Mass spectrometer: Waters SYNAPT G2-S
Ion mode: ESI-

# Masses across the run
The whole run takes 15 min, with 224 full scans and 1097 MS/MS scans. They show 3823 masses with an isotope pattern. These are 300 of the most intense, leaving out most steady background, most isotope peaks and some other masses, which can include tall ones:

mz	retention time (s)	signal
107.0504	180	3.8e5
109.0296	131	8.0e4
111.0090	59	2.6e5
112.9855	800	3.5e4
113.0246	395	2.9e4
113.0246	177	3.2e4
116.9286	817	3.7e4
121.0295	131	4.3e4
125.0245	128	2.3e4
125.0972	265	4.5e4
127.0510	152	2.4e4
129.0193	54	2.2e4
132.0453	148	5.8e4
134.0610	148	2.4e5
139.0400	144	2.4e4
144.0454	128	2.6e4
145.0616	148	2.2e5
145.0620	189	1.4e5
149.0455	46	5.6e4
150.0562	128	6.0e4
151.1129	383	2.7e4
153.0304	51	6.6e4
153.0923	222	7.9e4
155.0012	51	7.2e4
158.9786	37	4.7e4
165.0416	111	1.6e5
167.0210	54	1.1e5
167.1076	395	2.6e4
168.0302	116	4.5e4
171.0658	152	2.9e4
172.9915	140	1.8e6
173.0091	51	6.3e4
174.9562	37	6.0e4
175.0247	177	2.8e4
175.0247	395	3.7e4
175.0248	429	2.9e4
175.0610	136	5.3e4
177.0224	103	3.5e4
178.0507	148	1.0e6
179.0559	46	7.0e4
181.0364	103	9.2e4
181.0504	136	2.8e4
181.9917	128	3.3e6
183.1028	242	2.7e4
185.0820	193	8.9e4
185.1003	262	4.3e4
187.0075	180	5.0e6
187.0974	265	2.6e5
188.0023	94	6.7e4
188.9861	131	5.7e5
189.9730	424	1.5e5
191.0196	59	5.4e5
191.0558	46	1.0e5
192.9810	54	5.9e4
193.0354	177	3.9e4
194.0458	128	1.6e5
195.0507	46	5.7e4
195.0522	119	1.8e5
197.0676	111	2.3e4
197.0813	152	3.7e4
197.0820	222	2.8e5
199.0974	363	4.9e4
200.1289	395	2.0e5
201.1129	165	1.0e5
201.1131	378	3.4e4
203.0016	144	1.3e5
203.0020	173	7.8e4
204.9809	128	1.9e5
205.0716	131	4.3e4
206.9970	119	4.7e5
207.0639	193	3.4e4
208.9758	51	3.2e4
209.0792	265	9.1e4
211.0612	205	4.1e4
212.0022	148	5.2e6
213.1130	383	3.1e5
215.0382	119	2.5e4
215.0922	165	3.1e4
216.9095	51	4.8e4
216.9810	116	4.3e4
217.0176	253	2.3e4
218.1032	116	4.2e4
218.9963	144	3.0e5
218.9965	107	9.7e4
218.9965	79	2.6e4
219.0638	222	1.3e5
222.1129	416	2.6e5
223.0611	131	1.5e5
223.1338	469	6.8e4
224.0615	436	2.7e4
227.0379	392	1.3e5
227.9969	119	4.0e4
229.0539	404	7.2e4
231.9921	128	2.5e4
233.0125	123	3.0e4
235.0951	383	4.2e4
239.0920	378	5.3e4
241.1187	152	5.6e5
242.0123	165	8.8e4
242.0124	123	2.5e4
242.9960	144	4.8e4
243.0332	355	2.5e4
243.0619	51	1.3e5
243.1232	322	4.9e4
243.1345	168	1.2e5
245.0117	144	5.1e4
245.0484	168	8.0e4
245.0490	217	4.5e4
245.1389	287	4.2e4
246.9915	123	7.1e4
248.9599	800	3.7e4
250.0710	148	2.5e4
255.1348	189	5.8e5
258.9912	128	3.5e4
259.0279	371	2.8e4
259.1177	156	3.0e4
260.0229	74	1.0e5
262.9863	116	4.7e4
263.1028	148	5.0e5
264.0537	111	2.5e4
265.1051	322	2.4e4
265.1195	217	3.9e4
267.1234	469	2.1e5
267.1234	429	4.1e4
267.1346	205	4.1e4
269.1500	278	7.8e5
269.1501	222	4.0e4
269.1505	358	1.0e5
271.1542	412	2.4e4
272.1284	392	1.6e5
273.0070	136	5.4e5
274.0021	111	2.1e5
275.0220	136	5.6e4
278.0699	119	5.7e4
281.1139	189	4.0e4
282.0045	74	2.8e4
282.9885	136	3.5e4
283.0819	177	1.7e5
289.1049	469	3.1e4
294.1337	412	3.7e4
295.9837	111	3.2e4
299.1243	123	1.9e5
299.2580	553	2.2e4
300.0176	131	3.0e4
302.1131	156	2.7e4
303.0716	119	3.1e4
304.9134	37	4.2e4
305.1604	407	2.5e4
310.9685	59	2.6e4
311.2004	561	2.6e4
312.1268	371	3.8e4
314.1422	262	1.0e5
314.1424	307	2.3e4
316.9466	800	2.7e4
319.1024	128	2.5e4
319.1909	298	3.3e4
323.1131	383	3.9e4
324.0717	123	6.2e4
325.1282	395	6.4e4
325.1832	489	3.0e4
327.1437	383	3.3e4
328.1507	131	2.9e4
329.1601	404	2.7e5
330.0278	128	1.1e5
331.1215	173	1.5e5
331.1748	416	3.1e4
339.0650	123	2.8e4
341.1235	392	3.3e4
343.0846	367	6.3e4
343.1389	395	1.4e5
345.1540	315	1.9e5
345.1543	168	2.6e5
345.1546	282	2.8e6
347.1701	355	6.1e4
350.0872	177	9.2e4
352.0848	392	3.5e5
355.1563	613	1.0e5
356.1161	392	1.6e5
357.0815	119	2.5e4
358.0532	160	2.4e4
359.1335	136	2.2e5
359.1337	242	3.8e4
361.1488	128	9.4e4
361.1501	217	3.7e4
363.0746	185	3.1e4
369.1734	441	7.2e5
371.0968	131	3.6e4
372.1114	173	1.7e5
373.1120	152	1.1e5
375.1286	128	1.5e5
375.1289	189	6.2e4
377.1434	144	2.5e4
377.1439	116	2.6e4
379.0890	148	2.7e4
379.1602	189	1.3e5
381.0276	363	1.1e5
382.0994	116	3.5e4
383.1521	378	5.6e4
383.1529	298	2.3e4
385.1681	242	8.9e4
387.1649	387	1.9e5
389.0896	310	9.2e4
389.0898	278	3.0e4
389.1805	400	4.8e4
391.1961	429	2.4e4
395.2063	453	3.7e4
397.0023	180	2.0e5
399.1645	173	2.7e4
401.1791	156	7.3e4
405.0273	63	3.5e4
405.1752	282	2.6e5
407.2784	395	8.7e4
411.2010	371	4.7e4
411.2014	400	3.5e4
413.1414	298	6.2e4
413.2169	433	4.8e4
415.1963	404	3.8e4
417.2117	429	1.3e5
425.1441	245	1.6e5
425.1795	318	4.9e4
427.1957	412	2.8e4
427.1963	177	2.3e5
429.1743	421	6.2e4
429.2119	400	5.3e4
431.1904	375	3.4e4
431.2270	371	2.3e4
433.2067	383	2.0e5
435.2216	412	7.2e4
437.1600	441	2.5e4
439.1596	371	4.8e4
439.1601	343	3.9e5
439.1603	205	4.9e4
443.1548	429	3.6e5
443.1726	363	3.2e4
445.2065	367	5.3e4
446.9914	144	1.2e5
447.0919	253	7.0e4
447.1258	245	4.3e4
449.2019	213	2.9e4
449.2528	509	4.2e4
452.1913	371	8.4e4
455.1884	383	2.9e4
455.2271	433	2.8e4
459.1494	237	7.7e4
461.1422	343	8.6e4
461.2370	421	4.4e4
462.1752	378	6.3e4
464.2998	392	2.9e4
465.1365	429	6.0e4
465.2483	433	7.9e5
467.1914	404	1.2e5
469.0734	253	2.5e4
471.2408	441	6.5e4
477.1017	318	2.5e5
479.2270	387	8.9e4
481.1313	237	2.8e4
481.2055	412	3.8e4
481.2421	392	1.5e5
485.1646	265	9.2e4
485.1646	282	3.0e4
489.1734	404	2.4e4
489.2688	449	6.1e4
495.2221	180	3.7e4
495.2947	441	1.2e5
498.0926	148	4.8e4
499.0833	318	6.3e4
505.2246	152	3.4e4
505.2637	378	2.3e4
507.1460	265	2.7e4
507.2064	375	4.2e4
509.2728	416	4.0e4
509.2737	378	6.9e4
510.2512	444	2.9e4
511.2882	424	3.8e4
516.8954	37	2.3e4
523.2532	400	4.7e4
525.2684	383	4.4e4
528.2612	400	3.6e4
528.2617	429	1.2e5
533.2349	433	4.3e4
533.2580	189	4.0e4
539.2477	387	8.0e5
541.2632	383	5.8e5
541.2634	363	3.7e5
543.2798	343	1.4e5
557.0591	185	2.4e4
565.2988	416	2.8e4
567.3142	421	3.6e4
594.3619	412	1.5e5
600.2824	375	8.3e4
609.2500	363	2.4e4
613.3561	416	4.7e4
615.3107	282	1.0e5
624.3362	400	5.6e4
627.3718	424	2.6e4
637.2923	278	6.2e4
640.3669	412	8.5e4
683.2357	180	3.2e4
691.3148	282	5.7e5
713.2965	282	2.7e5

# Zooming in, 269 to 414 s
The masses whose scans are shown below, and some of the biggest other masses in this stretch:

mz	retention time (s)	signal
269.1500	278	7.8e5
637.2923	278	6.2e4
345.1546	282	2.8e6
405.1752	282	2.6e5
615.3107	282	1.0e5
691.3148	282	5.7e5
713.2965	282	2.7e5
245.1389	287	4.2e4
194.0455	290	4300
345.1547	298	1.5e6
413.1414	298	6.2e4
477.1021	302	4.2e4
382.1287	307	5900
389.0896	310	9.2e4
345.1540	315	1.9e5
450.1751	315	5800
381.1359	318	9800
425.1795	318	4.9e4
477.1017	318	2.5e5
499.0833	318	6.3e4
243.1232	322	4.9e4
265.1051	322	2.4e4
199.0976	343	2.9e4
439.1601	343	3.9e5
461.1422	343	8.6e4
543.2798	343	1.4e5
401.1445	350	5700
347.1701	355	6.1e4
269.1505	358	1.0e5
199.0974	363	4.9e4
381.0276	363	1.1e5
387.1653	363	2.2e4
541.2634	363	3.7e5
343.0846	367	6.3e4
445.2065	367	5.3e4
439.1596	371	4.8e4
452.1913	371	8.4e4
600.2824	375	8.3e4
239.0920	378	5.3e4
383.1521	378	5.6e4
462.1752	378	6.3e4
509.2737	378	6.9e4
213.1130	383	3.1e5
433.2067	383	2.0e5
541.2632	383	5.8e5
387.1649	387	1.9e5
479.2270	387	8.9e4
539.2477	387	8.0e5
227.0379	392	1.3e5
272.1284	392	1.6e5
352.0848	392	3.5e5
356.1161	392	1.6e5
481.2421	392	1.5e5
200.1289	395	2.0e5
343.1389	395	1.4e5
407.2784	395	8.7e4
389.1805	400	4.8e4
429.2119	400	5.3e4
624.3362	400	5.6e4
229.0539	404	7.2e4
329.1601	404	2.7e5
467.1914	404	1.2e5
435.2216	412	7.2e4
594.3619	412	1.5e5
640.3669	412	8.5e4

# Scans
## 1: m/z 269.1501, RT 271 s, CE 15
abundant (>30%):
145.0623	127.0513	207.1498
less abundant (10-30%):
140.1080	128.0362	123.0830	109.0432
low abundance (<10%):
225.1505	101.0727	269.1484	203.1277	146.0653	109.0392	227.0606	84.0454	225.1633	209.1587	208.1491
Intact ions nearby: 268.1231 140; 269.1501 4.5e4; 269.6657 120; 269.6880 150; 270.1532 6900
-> C13H21N2O4-; most likely C13H22N2O4 as [M-H]-. No structure assigned. (p = 0.97). Likely class: Carboxylic acids and derivatives.
Fragment ions: 84.0454 C4H6NO-; 101.0727 C4H9N2O-; 123.0830 C8H11O-; 127.0513 C5H7N2O2-; 128.0362 C5H6NO3-; 140.1080 C8H14NO-; 145.0623 C5H9N2O3-; 203.1277 C10H19O4-; 207.1498 C12H19N2O-; 269.1484 C13H21N2O4- (precursor)

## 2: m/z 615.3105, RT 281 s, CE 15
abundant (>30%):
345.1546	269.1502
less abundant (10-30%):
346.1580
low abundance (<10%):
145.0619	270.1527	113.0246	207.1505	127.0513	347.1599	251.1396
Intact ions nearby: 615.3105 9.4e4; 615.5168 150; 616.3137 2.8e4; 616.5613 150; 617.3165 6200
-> Ion formula C29H47N2O12-; adduct and structure open. (p = 0.96). Likely class: Carboxylic acids and derivatives.
Fragment ions: 145.0619 C5H9N2O3-; 269.1502 C13H21N2O4-

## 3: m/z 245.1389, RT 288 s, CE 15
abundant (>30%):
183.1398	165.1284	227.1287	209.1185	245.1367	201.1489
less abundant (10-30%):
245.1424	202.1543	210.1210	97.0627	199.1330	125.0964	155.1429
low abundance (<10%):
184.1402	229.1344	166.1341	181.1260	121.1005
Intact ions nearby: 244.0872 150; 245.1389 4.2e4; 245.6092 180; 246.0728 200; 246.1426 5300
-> Ion formula C12H21O5-; adduct and structure open. (p = 1.00).
Fragment ions: 125.0964 C8H13O-; 155.1429 C10H19O-; 165.1284 C11H17O-; 183.1398 C11H19O2-; 199.1330 C11H19O3-; 201.1489 C11H21O3-; 209.1185 C12H17O3-; 227.1287 C12H19O4-; 245.1424 C12H21O5- (precursor)

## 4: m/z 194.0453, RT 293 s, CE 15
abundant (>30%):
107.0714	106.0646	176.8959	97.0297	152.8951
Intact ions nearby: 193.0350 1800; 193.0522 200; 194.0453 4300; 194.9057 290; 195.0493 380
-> Ion formula probably C9H8NO4-. Much of the strong signal is not assigned to this ion.

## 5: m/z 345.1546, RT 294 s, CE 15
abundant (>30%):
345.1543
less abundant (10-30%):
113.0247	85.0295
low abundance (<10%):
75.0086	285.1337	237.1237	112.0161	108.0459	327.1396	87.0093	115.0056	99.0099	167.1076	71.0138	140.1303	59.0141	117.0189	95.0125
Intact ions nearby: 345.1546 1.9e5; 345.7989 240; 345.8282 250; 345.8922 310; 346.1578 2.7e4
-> Ion formula C16H25O8-; adduct and structure open. (p = 1.00).
Fragment ions: 59.0141 C2H3O2-; 71.0138 C3H3O2-; 75.0086 C2H3O3-; 85.0295 C4H5O2-; 87.0093 C3H3O3-; 99.0099 C4H3O3-; 113.0247 C5H5O3-; 117.0189 C4H5O4-; 167.1076 C10H15O2-; 285.1337 C14H21O6-; 345.1543 C16H25O8- (precursor)

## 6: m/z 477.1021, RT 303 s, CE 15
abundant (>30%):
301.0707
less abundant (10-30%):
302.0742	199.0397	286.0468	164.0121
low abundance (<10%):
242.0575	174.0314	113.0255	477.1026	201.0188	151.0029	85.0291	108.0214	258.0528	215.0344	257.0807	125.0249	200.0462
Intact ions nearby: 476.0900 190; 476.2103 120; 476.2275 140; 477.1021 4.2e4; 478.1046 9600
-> C22H21O12-; most likely C22H22O12 as [M-H]-. No structure assigned. (p = 0.93). Likely class: Flavonoids.
Fragment ions: 85.0291 C4H5O2-; 113.0255 C5H5O3-; 199.0397 C12H7O3-; 301.0707 C16H13O6-; 477.1026 C22H21O12- (precursor)
Candidates for C22H22O12 [M-H]-, with the chance of each: Hesperetin 7-O-glucuronide, COc1ccc(C2CC(=O)c3c(O)cc(OC4OC(C(=O)O)C(O)C(O)C4O)cc3O2)cc1O, p=0.10; none of these, p=0.90

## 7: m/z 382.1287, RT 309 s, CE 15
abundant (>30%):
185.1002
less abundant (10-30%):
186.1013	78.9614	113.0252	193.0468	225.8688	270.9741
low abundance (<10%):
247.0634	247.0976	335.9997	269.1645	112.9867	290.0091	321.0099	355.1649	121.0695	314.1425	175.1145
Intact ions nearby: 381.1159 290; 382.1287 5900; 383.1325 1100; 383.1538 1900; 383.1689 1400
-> No confident match or formula.

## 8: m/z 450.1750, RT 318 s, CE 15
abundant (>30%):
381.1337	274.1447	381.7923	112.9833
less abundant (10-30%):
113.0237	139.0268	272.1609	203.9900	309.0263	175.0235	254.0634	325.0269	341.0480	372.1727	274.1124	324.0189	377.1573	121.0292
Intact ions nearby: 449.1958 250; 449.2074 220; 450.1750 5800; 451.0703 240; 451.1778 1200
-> Ion formula C22H28NO9-; adduct and structure open. A better scan would help confirm this.

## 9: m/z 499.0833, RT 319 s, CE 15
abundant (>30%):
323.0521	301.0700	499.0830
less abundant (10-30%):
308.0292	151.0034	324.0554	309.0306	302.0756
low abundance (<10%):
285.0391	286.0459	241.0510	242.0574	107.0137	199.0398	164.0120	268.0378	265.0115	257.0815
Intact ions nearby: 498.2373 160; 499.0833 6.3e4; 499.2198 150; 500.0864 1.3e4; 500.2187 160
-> C22H20NaO12-; most likely C22H22O12 as [M+Na-2H]-. No structure assigned. This ion alone may not settle the call. (p = 0.71).
Fragment ions: 199.0398 C12H7O3-; 241.0510 C14H9O4-; 323.0521 C16H12NaO6-; 499.0830 C22H20NaO12- (precursor)

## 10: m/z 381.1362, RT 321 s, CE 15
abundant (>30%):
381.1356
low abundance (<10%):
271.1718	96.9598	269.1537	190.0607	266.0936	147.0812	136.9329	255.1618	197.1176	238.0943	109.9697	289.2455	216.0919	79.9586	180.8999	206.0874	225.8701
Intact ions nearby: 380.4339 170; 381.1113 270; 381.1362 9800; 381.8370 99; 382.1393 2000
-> Ion formula probably C19H25O6S-. (p = 0.61).
Fragment ions: 96.9598 HO4S-; 147.0812 C10H11O-; 197.1176 C11H17O3-; 269.1537 C18H21O2-; 271.1718 C18H23O2-; 381.1356 C19H25O6S- (precursor)

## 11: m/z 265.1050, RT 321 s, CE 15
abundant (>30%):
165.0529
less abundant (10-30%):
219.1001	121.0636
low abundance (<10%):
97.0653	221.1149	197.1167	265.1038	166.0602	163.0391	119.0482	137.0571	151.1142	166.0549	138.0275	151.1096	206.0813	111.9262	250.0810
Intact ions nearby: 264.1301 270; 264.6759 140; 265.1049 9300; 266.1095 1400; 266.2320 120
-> Ion formula C12H18NaO5-; adduct and structure open. This ion alone may not settle the call. (p = 0.98).
Fragment ions: 97.0653 C6H9O-; 121.0636 C6H10NaO-; 165.0529 C7H10NaO3-; 219.1001 C11H16NaO3-; 221.1149 C11H18NaO3-; 265.1038 C12H18NaO5- (precursor)

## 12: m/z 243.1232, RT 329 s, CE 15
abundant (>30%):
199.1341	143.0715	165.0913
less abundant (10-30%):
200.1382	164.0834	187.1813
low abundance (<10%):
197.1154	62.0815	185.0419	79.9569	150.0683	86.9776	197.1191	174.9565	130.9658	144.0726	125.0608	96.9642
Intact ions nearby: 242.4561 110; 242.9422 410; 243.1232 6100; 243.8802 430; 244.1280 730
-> Ion formula C12H19O5-; adduct and structure open. (p = 0.99).
Fragment ions: 125.0608 C7H9O2-; 143.0715 C7H11O3-; 165.0913 C10H13O2-; 197.1191 C11H17O3-; 199.1341 C11H19O3-

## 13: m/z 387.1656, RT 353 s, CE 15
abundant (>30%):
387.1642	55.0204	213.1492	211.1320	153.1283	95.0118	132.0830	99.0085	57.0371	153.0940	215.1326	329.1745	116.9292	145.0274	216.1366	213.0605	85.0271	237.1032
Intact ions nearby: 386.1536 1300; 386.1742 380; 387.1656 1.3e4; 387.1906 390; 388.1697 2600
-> Ion formula probably C18H27O9-.

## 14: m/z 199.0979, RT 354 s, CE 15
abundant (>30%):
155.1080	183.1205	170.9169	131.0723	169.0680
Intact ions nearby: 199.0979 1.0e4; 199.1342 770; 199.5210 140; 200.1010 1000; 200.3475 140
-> C10H15O4-; most likely C10H16O4 as [M-H]-. No structure assigned. Much of the strong signal is not assigned to this ion.

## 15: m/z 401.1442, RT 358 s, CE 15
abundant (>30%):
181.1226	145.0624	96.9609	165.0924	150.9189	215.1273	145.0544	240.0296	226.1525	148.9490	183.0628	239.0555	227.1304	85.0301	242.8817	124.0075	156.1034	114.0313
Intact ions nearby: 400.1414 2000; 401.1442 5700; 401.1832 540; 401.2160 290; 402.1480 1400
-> Not annotated.

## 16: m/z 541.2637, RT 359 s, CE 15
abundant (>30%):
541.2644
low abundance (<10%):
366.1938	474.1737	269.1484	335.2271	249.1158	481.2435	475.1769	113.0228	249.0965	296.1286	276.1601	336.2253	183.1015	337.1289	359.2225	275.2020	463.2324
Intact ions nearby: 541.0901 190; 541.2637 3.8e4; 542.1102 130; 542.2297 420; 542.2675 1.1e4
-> Ion formula probably C27H41O11-. A better scan would help confirm this.

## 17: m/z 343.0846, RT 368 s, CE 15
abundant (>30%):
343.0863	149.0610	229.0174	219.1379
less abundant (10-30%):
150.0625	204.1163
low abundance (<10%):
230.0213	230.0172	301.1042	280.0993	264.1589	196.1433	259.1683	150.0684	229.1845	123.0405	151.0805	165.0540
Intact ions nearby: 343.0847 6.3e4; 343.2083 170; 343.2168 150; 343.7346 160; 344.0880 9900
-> C15H19O7S-; most likely C15H20O7S as [M-H]-. No structure assigned. (p = 0.91).
Fragment ions: 149.0610 C9H9O2-; 219.1379 C14H19O2-; 229.0174 C9H9O5S-; 343.0863 C15H19O7S- (precursor)
Candidates for C15H20O7S [M-H]-, with the chance of each: gamma-CEHC sulfate, Cc1c(OS(=O)(=O)O)cc2c(c1C)OC(C)(CCC(=O)O)CC2, p=0.53; none of these, p=0.47

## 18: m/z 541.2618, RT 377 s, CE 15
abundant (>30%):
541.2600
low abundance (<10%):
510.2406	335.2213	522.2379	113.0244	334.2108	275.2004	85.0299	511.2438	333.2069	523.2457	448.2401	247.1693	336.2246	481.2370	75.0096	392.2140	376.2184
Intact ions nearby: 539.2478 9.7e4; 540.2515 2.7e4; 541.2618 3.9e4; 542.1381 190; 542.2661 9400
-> Not annotated.

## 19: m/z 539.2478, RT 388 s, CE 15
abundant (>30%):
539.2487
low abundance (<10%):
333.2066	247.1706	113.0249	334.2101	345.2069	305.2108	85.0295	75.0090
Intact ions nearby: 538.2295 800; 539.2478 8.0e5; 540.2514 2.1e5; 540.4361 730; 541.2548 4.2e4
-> Ion formula probably C27H39O11-. This ion alone may not settle the call. (p = 0.56).
Fragment ions: 75.0090 C2H3O3-; 85.0295 C4H5O2-; 113.0249 C5H5O3-; 247.1706 C16H23O2-; 305.2108 C19H29O3-; 333.2066 C20H29O4-; 345.2069 C21H29O4-; 539.2487 C27H39O11- (precursor)

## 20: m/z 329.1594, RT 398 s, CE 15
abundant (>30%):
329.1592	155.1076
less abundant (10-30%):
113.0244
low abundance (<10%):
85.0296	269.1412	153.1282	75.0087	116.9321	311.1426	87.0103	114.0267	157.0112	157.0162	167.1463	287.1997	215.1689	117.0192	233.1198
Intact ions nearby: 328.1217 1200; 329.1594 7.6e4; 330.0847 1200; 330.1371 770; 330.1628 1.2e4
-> Ion formula probably C16H25O7-. (p = 0.63).
Fragment ions: 75.0087 C2H3O3-; 85.0296 C4H5O2-; 87.0103 C3H3O3-; 113.0244 C5H5O3-; 117.0192 C4H5O4-; 153.1282 C10H17O-; 155.1076 C9H15O2-; 233.1198 C14H17O3-; 269.1412 C14H21O5-; 329.1592 C16H25O7- (precursor)

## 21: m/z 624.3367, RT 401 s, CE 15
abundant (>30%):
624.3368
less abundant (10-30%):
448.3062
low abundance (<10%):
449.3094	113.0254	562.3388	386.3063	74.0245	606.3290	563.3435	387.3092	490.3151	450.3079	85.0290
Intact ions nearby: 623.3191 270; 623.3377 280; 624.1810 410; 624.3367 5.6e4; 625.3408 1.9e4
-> Mass differences fit C6H8O6 to 448.3062. Ranked ion formulas (unconfirmed): C32H50NO11-, score 0.64. Top candidate: [M-H]- of C32H51NO11. If C32H50NO11-: assigned product ions: 606.3290 C32H48NO10-, 562.3388 C31H48NO8-, 448.3062 C26H42NO5-, 386.3063 C25H40NO2-, 113.0254 C5H5O3-, 74.0245 C2H4NO2-.

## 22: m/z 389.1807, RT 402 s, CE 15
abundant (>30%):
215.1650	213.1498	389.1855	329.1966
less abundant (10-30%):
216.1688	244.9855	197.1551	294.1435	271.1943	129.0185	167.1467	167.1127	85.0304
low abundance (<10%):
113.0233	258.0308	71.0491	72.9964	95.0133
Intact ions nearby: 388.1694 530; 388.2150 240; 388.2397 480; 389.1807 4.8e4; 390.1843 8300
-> C18H29O9-; most likely C16H26O7 as [M+CH3COO]-. No structure assigned. This ion alone may not settle the call. (p = 0.71).
Fragment ions: 71.0491 C4H7O-; 85.0304 C4H5O2-; 95.0133 C5H3O2-; 113.0233 C5H5O3-; 129.0185 C5H5O4-; 197.1551 C12H21O2-; 213.1498 C12H21O3-; 215.1650 C12H23O3-; 389.1855 C18H29O9- (precursor)

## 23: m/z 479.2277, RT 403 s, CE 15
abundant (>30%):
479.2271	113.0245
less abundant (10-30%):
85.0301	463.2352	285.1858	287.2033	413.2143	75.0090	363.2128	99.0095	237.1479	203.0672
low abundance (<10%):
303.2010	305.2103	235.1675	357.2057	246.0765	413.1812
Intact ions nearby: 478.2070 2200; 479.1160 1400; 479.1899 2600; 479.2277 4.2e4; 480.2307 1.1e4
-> Ion formula probably C25H35O9-. (p = 0.59).
Fragment ions: 75.0090 C2H3O3-; 85.0301 C4H5O2-; 99.0095 C4H3O3-; 113.0245 C5H5O3-; 237.1479 C14H21O3-; 285.1858 C19H25O2-; 287.2033 C19H27O2-; 305.2103 C19H29O3-; 357.2057 C22H29O4-; 413.1812 C20H29O9-; 479.2271 C25H35O9- (precursor)
Candidates for C25H36O9 [M-H]-, with the chance of each: 11-Oxo-androsterone glucuronide, CC12CC(=O)C3C(CCC4CC(OC5OC(C(=O)O)C(O)C(O)C5O)CCC43C)C1CCC2=O, p=0.20; none of these, p=0.80

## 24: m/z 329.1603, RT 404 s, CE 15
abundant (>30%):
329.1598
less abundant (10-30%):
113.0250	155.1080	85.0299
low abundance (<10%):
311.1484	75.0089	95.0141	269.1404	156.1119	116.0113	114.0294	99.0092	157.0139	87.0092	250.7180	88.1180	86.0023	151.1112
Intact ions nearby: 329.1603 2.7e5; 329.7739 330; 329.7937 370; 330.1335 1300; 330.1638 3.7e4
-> Comes out with scan 22, and together they fit one molecule, C16H26O7, as [M+CH3COO]- there and [M-H]- here. The ion is then C16H25O7-.
Fragment ions: 75.0089 C2H3O3-; 85.0299 C4H5O2-; 87.0092 C3H3O3-; 95.0141 C5H3O2-; 99.0092 C4H3O3-; 113.0250 C5H5O3-; 155.1080 C9H15O2-; 157.0139 C6H5O5-; 269.1404 C14H21O5-; 311.1484 C16H23O6-; 329.1598 C16H25O7- (precursor)

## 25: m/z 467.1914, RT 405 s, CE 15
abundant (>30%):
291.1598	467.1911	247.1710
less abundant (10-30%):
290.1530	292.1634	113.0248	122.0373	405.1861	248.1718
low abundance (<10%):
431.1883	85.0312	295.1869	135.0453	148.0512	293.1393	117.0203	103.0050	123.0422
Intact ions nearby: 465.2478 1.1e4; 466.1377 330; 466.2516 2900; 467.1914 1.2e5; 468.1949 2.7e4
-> C23H31O10-; most likely C23H32O10 as [M-H]-. No structure assigned. (p = 0.92).
Fragment ions: 103.0050 C3H3O4-; 113.0248 C5H5O3-; 117.0203 C4H5O4-; 135.0453 C8H7O2-; 247.1710 C16H23O2-; 291.1598 C17H23O4-; 293.1393 C16H21O5-; 467.1911 C23H31O10- (precursor)

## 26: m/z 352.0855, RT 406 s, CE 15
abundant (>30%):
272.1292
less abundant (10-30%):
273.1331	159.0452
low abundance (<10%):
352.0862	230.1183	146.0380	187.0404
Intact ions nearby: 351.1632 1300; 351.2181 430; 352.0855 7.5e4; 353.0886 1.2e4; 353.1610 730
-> C16H18NO6S-; most likely C16H19NO6S as [M-H]-. No structure assigned. (p = 0.95).
Fragment ions: 159.0452 C10H7O2-; 272.1292 C16H18NO3-; 352.0862 C16H18NO6S- (precursor)

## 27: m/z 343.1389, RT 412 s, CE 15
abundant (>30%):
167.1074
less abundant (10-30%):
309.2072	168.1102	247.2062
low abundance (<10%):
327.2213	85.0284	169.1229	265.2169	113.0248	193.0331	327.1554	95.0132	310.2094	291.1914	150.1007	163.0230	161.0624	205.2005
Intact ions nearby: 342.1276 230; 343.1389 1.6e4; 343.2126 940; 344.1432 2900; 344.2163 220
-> Ion formula probably C16H23O8-. A better scan would help confirm this. (p = 0.80).
Fragment ions: 85.0284 C4H5O2-; 113.0248 C5H5O3-; 167.1074 C10H15O2-; 169.1229 C10H17O2-

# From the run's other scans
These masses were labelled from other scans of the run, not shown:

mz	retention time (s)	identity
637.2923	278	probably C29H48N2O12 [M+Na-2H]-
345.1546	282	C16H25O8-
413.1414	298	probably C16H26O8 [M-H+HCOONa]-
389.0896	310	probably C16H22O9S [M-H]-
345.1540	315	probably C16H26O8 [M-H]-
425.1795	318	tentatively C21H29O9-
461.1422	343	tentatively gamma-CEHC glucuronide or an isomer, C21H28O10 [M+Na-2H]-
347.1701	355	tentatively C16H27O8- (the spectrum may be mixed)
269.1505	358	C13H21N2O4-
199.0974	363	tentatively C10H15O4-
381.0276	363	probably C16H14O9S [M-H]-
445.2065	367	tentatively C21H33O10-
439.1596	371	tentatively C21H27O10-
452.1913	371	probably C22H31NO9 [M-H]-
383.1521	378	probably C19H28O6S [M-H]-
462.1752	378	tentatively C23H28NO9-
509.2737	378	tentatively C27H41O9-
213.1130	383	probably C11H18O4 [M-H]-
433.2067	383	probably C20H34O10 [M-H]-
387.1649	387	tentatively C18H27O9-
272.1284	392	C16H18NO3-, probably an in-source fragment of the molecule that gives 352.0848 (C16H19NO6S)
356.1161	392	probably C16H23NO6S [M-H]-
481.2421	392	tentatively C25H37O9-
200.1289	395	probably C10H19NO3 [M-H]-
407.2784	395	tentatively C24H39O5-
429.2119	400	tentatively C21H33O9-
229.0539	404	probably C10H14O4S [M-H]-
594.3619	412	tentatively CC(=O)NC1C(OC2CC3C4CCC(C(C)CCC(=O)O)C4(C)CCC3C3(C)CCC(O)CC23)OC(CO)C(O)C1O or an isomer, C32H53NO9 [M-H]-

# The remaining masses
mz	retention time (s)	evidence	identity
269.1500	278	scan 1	probably C13H22N2O4 [M-H]-
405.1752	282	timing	probably [M+CH3COO]- of the molecule that gives 345.1546 (C16H26O8)
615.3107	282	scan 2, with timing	probably [M-H]- of the molecule that gives 637.2923 (C29H48N2O12)
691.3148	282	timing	probably [2M-H]- of the molecule that gives 345.1546 (C16H26O8)
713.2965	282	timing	probably [2M+Na-2H]- of the molecule that gives 345.1546 (C16H26O8)
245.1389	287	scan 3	C12H21O5-
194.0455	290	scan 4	tentatively C9H8NO4- (the spectrum may be mixed)
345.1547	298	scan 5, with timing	probably [M-H]- of the molecule that gives 413.1414 (C16H26O8)
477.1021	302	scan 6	probably C22H22O12 [M-H]-
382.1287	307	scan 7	not assigned
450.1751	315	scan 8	probably C22H28NO9-
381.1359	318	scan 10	tentatively C19H25O6S-
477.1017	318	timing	probably [M-H]- of the molecule that gives 499.0833 (C22H22O12)
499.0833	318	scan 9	probably C22H22O12 [M+Na-2H]-
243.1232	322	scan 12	C12H19O5-
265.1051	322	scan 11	probably C12H18NaO5-
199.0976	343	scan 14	probably C10H16O4 [M-H]- (the spectrum may be mixed)
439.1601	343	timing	probably [M-H]- of the molecule that gives 461.1422 (tentatively gamma-CEHC glucuronide or an isomer)
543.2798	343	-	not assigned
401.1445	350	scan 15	not assigned
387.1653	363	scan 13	tentatively C18H27O9-
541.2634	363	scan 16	tentatively C27H41O11-
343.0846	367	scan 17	probably C15H20O7S [M-H]-
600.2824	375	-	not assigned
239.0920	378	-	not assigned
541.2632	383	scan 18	not assigned
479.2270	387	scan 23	tentatively C25H35O9-
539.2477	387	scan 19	tentatively C27H39O11-
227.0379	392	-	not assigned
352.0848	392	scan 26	probably C16H19NO6S [M-H]-
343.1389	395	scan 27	tentatively C16H23O8-
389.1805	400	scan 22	probably C16H26O7 [M+CH3COO]-
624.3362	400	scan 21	not assigned
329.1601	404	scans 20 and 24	tentatively C16H25O7-
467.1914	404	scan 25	probably C23H32O10 [M-H]-
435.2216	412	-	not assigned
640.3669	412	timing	probably [M+HCOO]- of the molecule that gives 594.3619 (C32H53NO9)

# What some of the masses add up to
- At 278 s, 2 masses probably come from one molecule, C29H48N2O12: 637.2923 [M+Na-2H]- and 615.3107 [M-H]-.
- At 282 s, 4 masses probably come from one molecule, C16H26O8: 345.1546 [M-H]-, 405.1752 [M+CH3COO]-, 691.3148 [2M-H]- and 713.2965 [2M+Na-2H]-.
- At 298 s, 2 masses probably come from one molecule, C16H26O8: 413.1414 [M-H+HCOONa]- and 345.1547 [M-H]-.
- At 318 s, 2 masses probably come from one molecule, C22H22O12: 499.0833 [M+Na-2H]- and 477.1017 [M-H]-.
- At 343 s, 2 masses probably come from one molecule, tentatively gamma-CEHC glucuronide or an isomer (C21H28O10): 461.1422 [M+Na-2H]- and 439.1601 [M-H]-.
- At 392 s, 2 masses probably come from one molecule, C16H19NO6S: 352.0848 [M-H]- and 272.1284 fragment.
- At 412 s, 2 masses probably come from one molecule, tentatively CC(=O)NC1C(OC2CC3C4CCC(C(C)CCC(=O)O)C4(C)CCC3C3(C)CCC(O)CC23)OC(CO)C(O)C1O or an isomer (C32H53NO9): 594.3619 [M-H]- and 640.3669 [M+HCOO]-.